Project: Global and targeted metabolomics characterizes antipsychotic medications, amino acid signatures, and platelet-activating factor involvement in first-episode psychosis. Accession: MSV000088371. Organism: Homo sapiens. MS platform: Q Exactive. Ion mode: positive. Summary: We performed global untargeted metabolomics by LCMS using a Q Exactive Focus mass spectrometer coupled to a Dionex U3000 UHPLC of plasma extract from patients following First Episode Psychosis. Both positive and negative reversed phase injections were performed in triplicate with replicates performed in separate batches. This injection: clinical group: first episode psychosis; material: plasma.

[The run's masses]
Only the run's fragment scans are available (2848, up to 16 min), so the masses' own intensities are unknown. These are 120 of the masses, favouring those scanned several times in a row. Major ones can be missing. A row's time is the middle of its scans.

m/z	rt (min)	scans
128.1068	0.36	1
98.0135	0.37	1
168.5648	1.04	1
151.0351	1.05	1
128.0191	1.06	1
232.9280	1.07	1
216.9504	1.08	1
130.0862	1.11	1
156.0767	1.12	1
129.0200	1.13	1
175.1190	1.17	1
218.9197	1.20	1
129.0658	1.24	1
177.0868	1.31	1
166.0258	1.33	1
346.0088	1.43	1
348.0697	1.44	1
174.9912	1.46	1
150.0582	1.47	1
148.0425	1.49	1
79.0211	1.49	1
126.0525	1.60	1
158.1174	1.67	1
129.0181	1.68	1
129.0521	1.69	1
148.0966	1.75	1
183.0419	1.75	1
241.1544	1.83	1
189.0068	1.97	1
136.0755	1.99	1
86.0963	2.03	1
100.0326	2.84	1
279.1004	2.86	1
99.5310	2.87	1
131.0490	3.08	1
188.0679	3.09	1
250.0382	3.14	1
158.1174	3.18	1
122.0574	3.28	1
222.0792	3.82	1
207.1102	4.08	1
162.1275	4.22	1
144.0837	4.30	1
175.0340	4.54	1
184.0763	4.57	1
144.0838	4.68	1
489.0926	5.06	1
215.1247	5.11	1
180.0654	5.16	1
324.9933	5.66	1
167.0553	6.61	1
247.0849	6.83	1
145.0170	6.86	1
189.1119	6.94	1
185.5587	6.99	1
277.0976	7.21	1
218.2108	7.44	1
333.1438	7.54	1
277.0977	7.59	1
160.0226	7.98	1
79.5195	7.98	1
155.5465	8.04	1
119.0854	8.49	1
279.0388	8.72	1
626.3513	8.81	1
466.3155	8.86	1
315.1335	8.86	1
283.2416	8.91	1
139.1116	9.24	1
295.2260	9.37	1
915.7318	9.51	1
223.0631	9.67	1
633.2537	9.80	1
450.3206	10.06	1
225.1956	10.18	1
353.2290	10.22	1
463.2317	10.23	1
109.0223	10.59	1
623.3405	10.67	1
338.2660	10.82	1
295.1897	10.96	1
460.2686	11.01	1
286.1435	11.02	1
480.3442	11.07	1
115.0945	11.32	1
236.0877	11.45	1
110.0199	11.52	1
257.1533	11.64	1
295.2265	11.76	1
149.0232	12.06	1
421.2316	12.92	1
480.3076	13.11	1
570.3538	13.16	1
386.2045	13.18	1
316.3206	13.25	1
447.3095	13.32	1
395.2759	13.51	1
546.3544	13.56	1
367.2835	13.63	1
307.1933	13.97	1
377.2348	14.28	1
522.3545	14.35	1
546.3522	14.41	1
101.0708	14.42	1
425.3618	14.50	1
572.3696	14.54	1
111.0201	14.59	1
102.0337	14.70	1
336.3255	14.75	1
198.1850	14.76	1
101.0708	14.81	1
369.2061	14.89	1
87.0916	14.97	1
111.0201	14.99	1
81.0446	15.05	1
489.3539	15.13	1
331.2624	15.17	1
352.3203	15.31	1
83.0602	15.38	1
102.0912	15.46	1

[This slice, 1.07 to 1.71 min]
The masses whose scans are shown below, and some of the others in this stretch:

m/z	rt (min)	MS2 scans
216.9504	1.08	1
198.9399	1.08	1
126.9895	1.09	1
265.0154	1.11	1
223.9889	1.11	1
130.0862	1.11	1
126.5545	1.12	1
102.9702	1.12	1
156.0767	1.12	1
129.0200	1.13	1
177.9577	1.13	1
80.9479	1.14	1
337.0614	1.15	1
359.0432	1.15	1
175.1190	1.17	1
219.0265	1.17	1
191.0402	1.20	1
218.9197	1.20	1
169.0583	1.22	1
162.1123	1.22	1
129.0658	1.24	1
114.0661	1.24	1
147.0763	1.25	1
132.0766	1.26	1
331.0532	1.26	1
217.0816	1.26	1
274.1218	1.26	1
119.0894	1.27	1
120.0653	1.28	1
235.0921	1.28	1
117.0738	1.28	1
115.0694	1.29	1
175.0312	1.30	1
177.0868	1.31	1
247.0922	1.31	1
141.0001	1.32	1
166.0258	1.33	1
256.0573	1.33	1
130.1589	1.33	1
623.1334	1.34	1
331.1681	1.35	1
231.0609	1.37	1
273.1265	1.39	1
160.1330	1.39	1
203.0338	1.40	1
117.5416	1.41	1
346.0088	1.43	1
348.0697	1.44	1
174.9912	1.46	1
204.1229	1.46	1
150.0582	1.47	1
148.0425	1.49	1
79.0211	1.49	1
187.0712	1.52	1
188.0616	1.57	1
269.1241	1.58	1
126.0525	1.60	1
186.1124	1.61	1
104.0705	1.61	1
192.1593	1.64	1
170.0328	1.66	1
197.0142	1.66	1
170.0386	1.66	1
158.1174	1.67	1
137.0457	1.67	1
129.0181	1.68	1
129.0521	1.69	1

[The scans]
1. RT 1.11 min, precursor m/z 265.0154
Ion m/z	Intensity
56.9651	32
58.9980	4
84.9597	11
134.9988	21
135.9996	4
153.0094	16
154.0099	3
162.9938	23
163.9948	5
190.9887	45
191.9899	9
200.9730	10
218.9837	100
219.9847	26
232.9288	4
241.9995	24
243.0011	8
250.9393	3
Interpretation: Reads as metal adduct ion. (p = 0.56)

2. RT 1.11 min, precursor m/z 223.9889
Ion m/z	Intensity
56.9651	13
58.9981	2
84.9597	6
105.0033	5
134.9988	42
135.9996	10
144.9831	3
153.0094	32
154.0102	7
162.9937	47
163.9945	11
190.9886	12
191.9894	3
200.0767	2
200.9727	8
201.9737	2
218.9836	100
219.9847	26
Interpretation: Reads as inorganic or metal-containing ion. This scan alone may not settle the call. (p = 0.78)

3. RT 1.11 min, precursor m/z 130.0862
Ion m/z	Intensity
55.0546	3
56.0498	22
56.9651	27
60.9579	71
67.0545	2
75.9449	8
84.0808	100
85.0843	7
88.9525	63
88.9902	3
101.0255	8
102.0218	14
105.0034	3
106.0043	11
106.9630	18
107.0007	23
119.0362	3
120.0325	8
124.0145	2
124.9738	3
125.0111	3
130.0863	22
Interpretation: [M+H]+ of C6H11NO2, probably Pipecolic acid, O=C(O)C1CCCCN1. Some main peaks are unassigned, so the spectrum may be mixed.

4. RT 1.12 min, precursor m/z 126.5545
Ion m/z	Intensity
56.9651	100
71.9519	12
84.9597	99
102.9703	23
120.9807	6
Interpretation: Reads as inorganic or metal-containing ion. (p = 0.80)

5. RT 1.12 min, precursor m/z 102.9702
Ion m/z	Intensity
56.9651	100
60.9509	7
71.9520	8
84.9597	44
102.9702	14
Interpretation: Reads as inorganic or metal-containing ion. (p = 0.80)

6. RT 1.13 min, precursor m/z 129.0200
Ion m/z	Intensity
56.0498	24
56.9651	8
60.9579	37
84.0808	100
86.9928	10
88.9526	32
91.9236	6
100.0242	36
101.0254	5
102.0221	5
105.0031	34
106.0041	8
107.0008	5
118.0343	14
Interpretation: Mass differences fit C5H8 to 60.9579.

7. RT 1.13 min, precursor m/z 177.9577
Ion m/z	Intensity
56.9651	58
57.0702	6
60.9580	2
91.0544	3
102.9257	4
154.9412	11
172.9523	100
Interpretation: Reads as inorganic or metal-containing ion. (p = 0.80)

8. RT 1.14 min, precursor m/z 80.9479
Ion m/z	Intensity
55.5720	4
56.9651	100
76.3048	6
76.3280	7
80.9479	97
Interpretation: Reads as inorganic or metal-containing ion. This scan alone may not settle the call. (p = 0.77)

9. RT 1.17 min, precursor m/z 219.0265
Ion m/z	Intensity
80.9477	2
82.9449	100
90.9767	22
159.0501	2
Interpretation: Reads as inorganic or metal-containing ion. This scan alone may not settle the call. (p = 0.70)

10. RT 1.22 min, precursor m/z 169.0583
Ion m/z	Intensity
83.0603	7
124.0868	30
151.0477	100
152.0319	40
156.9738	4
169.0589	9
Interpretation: [M+Na]+ of C5H10N2O3; probably Glutamine, NC(=O)CCC(N)C(=O)O or a near isomer. (p = 0.81).
Peaks: m/z 169.0589 precursor; m/z 152.0319 C5H7NNaO3+; m/z 151.0477 C5H8N2NaO2+; m/z 83.0603 C4H7N2+
Candidates for C5H10N2O3 [M+Na]+, with the chance of each: Glutamine, NC(=O)CCC(N)C(=O)O (44%); Isoglutamine, NC(=O)C(N)CCC(=O)O (5%); 4-amino-2-(aminomethyl)-4-oxobutanoic acid, NCC(CC(N)=O)C(=O)O (3%); other (48%)

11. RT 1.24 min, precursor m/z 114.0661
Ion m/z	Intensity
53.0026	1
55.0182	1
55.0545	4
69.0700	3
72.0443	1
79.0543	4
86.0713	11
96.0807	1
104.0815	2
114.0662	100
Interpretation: Tentatively Creatinine, CN1CC(=O)NC1=N (C4H7N3O, [M+H]+).

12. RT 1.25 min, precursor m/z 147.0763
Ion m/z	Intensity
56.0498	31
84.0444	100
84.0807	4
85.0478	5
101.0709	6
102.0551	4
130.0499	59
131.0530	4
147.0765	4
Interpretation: Elutes with scan 10, and the two masses fit one molecule, C5H10N2O3, as [M+Na]+ there and [M+H]+ here. Best structure, with high confidence: Glutamine, NC(=O)CCC(N)C(=O)O (C5H10N2O3, [M+H]+). (p = 0.91). Class: Carboxylic acids and derivatives.
Peaks: m/z 147.0765 precursor; m/z 130.0499 C5H8NO3+; m/z 101.0709 C4H9N2O+; m/z 84.0444 C4H6NO+; m/z 56.0498 C3H6N+
Candidates for C5H10N2O3 [M+H]+, with the chance of each: Glutamine, NC(=O)CCC(N)C(=O)O (91%); other (9%)

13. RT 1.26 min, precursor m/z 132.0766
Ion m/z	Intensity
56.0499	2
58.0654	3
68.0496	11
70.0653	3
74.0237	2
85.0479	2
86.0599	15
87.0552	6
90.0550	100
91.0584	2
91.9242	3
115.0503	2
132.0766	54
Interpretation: Neutral formula C4H9N3O2 ([M+H]+); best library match Creatine, SMILES OC(=O)CN(C)C(=N)N. Belongs to Organic acids and derivatives > Carboxylic acids and derivatives.
Peaks: m/z 132.0766 precursor; m/z 115.0503 C4H7N2O2+; m/z 90.0550 C3H8NO2+; m/z 87.0552 C3H7N2O+; m/z 58.0654 C3H8N+

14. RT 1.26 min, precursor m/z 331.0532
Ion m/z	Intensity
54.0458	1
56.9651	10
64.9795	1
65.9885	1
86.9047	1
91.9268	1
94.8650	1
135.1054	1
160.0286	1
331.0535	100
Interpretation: Reads as inorganic or metal-containing ion. (p = 0.65)

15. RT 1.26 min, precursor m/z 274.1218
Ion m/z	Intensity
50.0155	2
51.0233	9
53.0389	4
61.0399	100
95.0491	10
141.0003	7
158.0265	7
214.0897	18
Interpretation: Formula candidates: C11H20N3O3S+, score 0.77. The first would be C11H19N3O3S as [M+H]+. Under C11H20N3O3S+: assigned product ions: 214.0897 C10H16NO2S+, 158.0265 C6H8NO2S+, 141.0003 C6H5O2S+, 95.0491 C6H7O+, 53.0389 C4H5+, 51.0233 C4H3+.

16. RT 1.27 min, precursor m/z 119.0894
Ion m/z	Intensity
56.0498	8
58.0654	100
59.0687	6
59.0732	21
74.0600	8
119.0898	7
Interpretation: The ion is C5H12NO2+. What was isolated is the M+1 isotope of that ion. (p = 0.98)

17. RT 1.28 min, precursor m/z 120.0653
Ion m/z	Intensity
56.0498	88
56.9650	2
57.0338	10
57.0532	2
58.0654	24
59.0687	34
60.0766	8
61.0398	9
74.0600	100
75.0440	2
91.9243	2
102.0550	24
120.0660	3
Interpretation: Likely formula C4H9NO3 ([M+H]+, ion C4H10NO3+). (p = 0.96). Class: Carboxylic acids and derivatives.
Peaks: m/z 120.0660 precursor; m/z 102.0550 C4H8NO2+; m/z 74.0600 C3H8NO+; m/z 58.0654 C3H8N+; m/z 57.0338 C3H5O+; m/z 56.0498 C3H6N+
Candidates for C4H9NO3 [M+H]+, with the chance of each: threonine, CC(O)C(N)C(=O)O (16%); other (84%)

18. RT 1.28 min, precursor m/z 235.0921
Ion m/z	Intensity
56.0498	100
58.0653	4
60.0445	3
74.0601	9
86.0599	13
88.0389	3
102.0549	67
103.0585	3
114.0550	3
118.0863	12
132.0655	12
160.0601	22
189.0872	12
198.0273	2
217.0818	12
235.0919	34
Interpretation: [M+H]+ of C8H14N2O6, probably Ethylenediaminetriacetic acid, O=C(O)CNCCN(CC(=O)O)CC(=O)O. (p = 0.71). Class: Carboxylic acids and derivatives.
Peaks: m/z 235.0919 precursor; m/z 217.0818 C8H13N2O5+; m/z 189.0872 C7H13N2O4+; m/z 160.0601 C6H10NO4+; m/z 132.0655 C5H10NO3+; m/z 118.0863 C5H12NO2+; m/z 102.0549 C4H8NO2+; m/z 86.0599 C4H8NO+; m/z 74.0601 C3H8NO+; m/z 58.0653 C3H8N+; m/z 56.0498 C3H6N+
Candidates for C8H14N2O6 [M+H]+, with the chance of each: Ethylenediaminetriacetic acid, O=C(O)CNCCN(CC(=O)O)CC(=O)O (71%); other (29%)

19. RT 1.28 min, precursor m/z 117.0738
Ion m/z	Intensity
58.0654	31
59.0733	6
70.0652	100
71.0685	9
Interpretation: [M+H]+ of C5H9NO2, probably Proline, O=C(O)C1CCCN1. (p = 0.85) Class: Carboxylic acids and derivatives. What was isolated is the M+1 isotope of that ion.

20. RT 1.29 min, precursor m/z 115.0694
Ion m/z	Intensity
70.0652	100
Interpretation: The ion is C4H8N3O+. What was isolated is the M+1 isotope of that ion.

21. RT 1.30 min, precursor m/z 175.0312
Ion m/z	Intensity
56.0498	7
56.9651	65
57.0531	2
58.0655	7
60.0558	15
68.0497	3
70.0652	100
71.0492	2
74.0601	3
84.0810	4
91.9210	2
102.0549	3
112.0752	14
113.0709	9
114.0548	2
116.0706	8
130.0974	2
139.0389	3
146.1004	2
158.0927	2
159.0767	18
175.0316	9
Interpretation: No confident match or formula.

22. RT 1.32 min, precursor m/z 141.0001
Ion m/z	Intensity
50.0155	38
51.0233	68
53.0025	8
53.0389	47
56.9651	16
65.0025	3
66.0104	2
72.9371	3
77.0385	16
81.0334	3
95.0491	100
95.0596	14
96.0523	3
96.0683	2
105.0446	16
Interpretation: The ion is C6H5O2S+. (p = 1.00). Class: Benzene and substituted derivatives.
Peaks: m/z 77.0385 C6H5+; m/z 53.0389 C4H5+; m/z 53.0025 C3HO+; m/z 51.0233 C4H3+; m/z 50.0155 C4H2+•

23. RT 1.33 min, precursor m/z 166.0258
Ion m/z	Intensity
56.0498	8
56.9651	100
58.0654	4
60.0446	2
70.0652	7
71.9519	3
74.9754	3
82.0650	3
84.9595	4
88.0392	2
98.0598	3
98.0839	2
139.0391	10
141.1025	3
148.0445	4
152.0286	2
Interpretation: Likely calcium adduct ion: CaC2H10N2O4+. (p = 0.54)

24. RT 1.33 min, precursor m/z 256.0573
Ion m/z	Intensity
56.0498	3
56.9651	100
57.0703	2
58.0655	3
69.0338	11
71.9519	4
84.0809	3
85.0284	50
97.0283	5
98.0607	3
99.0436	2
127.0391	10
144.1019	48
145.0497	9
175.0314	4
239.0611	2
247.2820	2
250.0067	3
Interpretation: Small ions: 144.1019 C7H14NO2+, 127.0391 C6H7O3+, 97.0283 C5H5O2+, 85.0284 C4H5O2+, 69.0338 C4H5O+.

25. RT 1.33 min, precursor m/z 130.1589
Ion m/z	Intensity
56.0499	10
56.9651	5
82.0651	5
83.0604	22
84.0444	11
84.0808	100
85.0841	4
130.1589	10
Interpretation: Best ion formula, uncertain: C8H20N+. Some main peaks are unassigned, so the spectrum may be mixed.

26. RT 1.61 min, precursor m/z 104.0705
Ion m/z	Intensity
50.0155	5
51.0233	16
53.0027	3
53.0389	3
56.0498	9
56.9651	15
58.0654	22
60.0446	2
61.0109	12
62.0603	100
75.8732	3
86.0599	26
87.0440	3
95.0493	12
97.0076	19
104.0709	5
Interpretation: Tentatively N-(2-Hydroxyethyl)acetamide, CC(=O)NCCO (C4H9NO2, [M+H]+). (p = 0.68).
Peaks: m/z 104.0709 precursor; m/z 86.0599 C4H8NO+; m/z 62.0603 C2H8NO+; m/z 58.0654 C3H8N+; m/z 56.0498 C3H6N+; m/z 51.0233 C4H3+
Candidates for C4H9NO2 [M+H]+, with the chance of each: N-(2-Hydroxyethyl)acetamide, CC(=O)NCCO (68%); 2-aminoethyl Acetate, CC(=O)OCCN (4%); other (28%)

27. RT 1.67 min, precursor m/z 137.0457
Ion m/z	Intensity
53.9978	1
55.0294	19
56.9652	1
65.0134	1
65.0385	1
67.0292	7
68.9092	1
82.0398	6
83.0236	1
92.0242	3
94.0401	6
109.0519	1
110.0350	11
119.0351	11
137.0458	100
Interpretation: Likely formula C5H4N4O ([M+H]+, ion C5H5N4O+). (p = 0.99). Class: Imidazopyrimidines.
Peaks: m/z 137.0458 precursor; m/z 119.0351 C5H3N4+; m/z 110.0350 C4H4N3O+; m/z 94.0401 C4H4N3+; m/z 92.0242 C4H2N3+; m/z 83.0236 C3H3N2O+; m/z 82.0398 C3H4N3+; m/z 67.0292 C3H3N2+; m/z 65.0134 C3HN2+; m/z 55.0294 C2H3N2+; m/z 53.9978 C2NO+
Candidates for C5H4N4O [M+H]+, with the chance of each: Hypoxanthine, Oc1ncnc2nc[nH]c12 (28%); Allopurinol, Oc1ncnc2n[nH]cc12 (18%); 8H-purin-2-ol, Oc1ncc2c(n1)=NCN=2 (14%); 3,4-dihydroimidazo[4,5-b]pyrazin-5-one, O=c1cnc2nc[nH]c2[nH]1 (6%); 1H-imidazo[4,5-d][1,2,6]oxadiazepine, C1=NOC=Nc2nc[nH]c21 (4%); other (30%)

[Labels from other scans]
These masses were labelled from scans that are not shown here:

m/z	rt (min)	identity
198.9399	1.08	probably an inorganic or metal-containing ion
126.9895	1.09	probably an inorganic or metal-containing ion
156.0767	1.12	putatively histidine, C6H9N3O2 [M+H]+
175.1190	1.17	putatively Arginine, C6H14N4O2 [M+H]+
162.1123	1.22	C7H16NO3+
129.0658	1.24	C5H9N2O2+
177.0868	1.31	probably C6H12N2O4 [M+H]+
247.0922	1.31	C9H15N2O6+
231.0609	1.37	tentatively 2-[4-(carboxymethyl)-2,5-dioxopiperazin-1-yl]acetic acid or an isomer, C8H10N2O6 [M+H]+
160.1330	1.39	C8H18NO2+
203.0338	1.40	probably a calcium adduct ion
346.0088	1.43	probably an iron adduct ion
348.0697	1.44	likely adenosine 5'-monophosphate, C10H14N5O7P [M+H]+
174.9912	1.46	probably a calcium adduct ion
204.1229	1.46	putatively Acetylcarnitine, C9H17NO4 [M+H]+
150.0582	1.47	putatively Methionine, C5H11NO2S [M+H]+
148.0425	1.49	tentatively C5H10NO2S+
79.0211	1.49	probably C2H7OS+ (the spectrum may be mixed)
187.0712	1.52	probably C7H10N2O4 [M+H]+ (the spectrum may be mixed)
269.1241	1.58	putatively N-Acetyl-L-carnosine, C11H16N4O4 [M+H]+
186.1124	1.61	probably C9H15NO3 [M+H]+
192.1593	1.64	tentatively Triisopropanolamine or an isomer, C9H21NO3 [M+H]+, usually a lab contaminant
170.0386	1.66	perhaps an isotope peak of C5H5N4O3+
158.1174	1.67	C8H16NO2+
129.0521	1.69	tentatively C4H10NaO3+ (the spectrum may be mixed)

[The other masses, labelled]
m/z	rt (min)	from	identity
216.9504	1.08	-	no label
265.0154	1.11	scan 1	probably a metal adduct ion
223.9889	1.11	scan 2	probably an inorganic or metal-containing ion
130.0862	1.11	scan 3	likely Pipecolic acid, C6H11NO2 [M+H]+ (the spectrum may be mixed)
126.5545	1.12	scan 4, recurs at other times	probably an inorganic or metal-containing ion (perhaps background, or a peak's tail)
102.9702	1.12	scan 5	probably an inorganic or metal-containing ion
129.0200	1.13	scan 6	no label
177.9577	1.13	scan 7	probably an inorganic or metal-containing ion
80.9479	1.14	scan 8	probably an inorganic or metal-containing ion
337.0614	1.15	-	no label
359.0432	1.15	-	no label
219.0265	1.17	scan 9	probably an inorganic or metal-containing ion
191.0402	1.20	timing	probably [M+2Na-H]+ of the molecule that gives 147.0763 (Glutamine)
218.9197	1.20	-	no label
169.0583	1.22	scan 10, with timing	probably [M+Na]+ of the molecule that gives 147.0763 (Glutamine)
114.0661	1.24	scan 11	tentatively Creatinine, C4H7N3O [M+H]+
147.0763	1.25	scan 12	Glutamine, C5H10N2O3 [M+H]+
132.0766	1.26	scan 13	putatively Creatine, C4H9N3O2 [M+H]+
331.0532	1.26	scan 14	probably an inorganic or metal-containing ion
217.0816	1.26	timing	probably [M+H-H2O]+ of the molecule that gives 235.0921 (likely Ethylenediaminetriacetic acid)
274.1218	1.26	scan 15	no label
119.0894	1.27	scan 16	perhaps an isotope peak of C5H12NO2+
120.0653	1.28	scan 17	probably C4H9NO3 [M+H]+
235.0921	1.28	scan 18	likely Ethylenediaminetriacetic acid, C8H14N2O6 [M+H]+
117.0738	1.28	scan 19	perhaps an isotope peak of C5H10NO2+
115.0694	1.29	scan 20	perhaps an isotope peak of C4H8N3O+
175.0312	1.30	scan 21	no label
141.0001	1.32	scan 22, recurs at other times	C6H5O2S+ (perhaps background, or a peak's tail)
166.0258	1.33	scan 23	probably a calcium adduct ion
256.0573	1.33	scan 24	no label
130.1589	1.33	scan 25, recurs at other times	tentatively C8H20N+ (the spectrum may be mixed) (perhaps background, or a peak's tail)
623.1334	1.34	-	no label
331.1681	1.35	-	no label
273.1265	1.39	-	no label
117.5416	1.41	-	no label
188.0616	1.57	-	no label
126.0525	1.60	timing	probably [M+Na]+ of the molecule that gives 104.0705 (tentatively N-(2-Hydroxyethyl)acetamide)
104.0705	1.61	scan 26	tentatively N-(2-Hydroxyethyl)acetamide, C4H9NO2 [M+H]+
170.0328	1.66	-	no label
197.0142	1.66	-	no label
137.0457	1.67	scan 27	probably C5H4N4O [M+H]+
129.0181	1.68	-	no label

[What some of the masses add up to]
- At 1.25 min, 3 masses probably come from one molecule, Glutamine (C5H10N2O3): 147.0763 [M+H]+, 169.0583 [M+Na]+ and 191.0402 [M+2Na-H]+.
- At 1.28 min, 2 masses probably come from one molecule, likely Ethylenediaminetriacetic acid (C8H14N2O6): 235.0921 [M+H]+ and 217.0816 [M+H-H2O]+.
- At 1.61 min, 2 masses probably come from one molecule, tentatively N-(2-Hydroxyethyl)acetamide (C4H9NO2): 104.0705 [M+H]+ and 126.0525 [M+Na]+.